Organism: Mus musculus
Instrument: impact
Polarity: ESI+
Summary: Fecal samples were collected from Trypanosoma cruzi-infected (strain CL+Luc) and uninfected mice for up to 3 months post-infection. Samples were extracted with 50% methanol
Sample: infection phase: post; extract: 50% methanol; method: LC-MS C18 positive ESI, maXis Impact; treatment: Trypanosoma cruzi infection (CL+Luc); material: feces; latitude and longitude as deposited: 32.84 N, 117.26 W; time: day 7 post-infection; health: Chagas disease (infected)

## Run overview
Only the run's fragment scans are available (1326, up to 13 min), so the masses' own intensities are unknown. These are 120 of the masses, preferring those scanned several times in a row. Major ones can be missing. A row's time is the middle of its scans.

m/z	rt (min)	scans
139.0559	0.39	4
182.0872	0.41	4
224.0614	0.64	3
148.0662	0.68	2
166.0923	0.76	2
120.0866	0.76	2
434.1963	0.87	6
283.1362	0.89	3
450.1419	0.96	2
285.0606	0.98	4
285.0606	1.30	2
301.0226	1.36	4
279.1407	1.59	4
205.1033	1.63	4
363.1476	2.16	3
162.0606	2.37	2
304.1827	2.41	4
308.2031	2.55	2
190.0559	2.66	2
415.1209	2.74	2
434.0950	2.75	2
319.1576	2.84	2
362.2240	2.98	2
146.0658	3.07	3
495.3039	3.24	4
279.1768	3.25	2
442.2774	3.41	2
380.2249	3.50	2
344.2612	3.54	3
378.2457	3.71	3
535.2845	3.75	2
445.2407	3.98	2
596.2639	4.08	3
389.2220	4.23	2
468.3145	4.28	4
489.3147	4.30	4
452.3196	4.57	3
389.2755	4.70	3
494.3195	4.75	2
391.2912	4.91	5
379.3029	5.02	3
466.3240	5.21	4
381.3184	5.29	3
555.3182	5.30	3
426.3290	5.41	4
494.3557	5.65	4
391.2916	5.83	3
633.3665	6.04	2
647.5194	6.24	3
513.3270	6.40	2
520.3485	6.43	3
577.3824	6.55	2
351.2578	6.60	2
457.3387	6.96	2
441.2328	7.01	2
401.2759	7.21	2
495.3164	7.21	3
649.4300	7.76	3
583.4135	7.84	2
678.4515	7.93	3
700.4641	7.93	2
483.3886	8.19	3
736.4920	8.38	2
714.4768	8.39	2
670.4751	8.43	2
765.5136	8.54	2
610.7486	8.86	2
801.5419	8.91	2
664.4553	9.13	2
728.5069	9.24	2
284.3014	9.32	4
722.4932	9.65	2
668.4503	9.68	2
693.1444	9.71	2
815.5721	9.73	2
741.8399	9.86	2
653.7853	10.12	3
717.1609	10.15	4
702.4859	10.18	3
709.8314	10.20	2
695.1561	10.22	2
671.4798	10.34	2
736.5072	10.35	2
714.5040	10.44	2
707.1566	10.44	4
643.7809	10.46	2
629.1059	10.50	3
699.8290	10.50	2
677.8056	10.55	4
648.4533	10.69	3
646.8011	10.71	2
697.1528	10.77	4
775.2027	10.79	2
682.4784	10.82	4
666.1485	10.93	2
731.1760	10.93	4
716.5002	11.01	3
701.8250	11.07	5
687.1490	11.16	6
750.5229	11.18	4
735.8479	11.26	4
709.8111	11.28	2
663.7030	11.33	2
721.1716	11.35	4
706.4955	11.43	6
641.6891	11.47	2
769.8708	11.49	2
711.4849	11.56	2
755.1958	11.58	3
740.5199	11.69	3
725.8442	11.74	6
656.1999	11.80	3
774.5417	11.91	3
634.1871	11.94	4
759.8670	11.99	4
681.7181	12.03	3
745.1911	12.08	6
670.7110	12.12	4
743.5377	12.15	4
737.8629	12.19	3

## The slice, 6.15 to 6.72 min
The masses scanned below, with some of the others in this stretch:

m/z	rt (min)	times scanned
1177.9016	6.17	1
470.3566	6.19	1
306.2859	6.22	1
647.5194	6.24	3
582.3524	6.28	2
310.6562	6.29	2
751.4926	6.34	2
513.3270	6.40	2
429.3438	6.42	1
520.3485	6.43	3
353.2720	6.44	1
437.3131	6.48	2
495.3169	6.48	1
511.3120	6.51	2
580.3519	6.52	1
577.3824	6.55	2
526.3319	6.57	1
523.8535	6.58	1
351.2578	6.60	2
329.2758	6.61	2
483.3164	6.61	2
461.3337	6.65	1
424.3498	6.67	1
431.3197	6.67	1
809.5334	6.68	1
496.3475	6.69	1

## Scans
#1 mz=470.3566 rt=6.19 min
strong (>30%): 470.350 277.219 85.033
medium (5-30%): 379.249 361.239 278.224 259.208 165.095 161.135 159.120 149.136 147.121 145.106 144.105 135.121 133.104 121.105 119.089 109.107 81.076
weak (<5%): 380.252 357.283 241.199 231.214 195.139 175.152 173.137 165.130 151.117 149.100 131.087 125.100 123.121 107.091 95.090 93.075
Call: By mass alone: 165.130 C11H17O+, 131.087 C10H11+.

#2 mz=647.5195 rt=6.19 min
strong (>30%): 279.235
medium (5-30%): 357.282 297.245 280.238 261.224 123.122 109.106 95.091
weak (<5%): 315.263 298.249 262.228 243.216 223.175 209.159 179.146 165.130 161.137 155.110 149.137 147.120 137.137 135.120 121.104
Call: Ion formula probably C36H71O9+.
Assigned peaks: 297.245 = C18H33O3+ | 279.235 = C18H31O2+ | 261.224 = C18H29O+

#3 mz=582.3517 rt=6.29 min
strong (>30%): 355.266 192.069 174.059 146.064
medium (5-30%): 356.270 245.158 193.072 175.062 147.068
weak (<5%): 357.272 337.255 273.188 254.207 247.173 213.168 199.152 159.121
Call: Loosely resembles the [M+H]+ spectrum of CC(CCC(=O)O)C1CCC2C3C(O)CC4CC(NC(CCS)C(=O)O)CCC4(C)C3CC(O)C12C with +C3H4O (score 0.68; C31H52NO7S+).

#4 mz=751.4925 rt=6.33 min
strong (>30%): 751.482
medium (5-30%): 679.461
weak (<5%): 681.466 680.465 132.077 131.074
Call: Ion formula probably C36H72NaO14+. This ion alone may not settle the call.

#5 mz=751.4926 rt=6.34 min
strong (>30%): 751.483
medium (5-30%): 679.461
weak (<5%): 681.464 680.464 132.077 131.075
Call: Ion formula probably C36H72NaO14+. This ion alone may not settle the call.

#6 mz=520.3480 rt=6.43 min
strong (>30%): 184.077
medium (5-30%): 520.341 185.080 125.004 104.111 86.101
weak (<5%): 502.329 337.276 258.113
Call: C26H51NO7P+; most likely C26H50NO7P as [M+H]+. No structure assigned.
Assigned peaks: 520.341 = C26H51NO7P+ precursor | 184.077 = C12H10NO+

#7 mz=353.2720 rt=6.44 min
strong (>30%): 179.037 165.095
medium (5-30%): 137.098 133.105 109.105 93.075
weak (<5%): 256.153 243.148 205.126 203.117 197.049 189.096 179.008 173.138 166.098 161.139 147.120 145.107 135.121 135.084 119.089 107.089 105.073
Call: Ion formula probably C21H37O4+. This scan alone may not settle the call. Some main peaks are unassigned, so the spectrum may be mixed.

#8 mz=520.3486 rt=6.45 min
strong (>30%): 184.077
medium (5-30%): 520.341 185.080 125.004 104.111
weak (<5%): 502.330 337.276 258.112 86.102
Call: C26H51NO7P+; most likely C26H50NO7P as [M+H]+. No structure assigned. Likely class: Glycerophospholipids.
Assigned peaks: 520.341 = C26H51NO7P+ precursor | 184.077 = C12H10NO+

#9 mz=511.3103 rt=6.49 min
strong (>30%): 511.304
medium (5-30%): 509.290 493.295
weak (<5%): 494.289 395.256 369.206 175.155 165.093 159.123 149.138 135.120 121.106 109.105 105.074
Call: Ion formula probably C29H44NaO6+. This scan alone may not settle the call.

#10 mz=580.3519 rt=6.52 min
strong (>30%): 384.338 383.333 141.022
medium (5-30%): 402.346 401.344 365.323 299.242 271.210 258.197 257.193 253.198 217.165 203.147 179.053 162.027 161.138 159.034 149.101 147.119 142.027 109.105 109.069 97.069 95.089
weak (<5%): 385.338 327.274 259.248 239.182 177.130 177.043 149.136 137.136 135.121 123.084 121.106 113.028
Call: Ranked ion formulas (unconfirmed): C28H54NO9S+ 0.15.

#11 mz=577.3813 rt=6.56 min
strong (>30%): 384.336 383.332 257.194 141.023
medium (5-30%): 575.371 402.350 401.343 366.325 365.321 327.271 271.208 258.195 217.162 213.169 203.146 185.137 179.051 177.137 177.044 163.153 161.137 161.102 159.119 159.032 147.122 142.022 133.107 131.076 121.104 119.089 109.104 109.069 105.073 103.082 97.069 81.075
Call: Ion formula probably C33H53O8+. This scan alone may not settle the call.
Assigned peaks: 401.343 = C27H45O2+ | 383.332 = C27H43O+ | 365.321 = C27H41+ | 327.271 = C23H35O+ | 271.208 = C19H27O+ | 257.194 = C18H25O+ | 203.146 = C14H19O+ | 179.051 = C13H7O+ | 159.119 = C12H15+

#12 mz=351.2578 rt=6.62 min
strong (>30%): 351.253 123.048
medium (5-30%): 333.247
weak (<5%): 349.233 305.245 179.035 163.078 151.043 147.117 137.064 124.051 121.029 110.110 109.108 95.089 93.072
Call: Ranked ion formulas (unconfirmed): C18H39O4S+ 0.36. Precursor loses H2O to 333.247.

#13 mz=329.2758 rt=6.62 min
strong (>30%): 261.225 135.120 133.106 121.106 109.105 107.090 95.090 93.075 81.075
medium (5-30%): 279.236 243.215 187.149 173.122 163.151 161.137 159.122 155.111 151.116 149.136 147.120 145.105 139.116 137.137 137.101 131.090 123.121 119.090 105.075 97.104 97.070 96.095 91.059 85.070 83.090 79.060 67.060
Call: Unassigned.

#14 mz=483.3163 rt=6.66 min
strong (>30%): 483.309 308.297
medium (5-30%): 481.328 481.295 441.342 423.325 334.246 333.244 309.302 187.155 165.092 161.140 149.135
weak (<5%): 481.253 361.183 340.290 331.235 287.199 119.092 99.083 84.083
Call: By mass alone: 161.140 C6H17N4O+, 149.135 C11H17+, 84.083 C5H10N+.

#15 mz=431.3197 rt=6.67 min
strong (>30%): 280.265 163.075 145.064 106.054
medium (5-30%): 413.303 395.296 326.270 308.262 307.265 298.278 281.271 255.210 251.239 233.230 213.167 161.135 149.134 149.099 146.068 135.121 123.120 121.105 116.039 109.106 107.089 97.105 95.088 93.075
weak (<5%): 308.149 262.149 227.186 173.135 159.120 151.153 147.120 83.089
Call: By mass alone: 149.134 C11H17+, 95.088 C7H11+.

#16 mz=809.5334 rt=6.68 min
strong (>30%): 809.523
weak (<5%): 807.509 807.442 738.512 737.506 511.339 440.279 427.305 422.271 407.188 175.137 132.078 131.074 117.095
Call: Ion formula probably C39H78NaO15+. This ion alone may not settle the call.

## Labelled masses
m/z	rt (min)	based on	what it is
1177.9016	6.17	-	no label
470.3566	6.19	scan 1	no label
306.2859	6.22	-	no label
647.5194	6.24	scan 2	tentatively C36H71O9+
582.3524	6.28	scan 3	no label
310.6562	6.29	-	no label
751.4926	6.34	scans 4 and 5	tentatively C36H72NaO14+
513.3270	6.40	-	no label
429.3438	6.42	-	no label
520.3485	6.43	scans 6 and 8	probably C26H50NO7P [M+H]+
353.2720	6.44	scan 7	tentatively C21H37O4+ (the spectrum may be mixed)
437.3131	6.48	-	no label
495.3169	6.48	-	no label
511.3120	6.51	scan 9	tentatively C29H44NaO6+
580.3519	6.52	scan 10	no label
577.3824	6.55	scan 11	tentatively C33H53O8+
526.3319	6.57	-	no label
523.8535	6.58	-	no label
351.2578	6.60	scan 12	no label
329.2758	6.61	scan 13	no label
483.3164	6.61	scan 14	no label
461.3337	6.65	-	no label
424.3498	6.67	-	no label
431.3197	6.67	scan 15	no label
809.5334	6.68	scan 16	tentatively C39H78NaO15+
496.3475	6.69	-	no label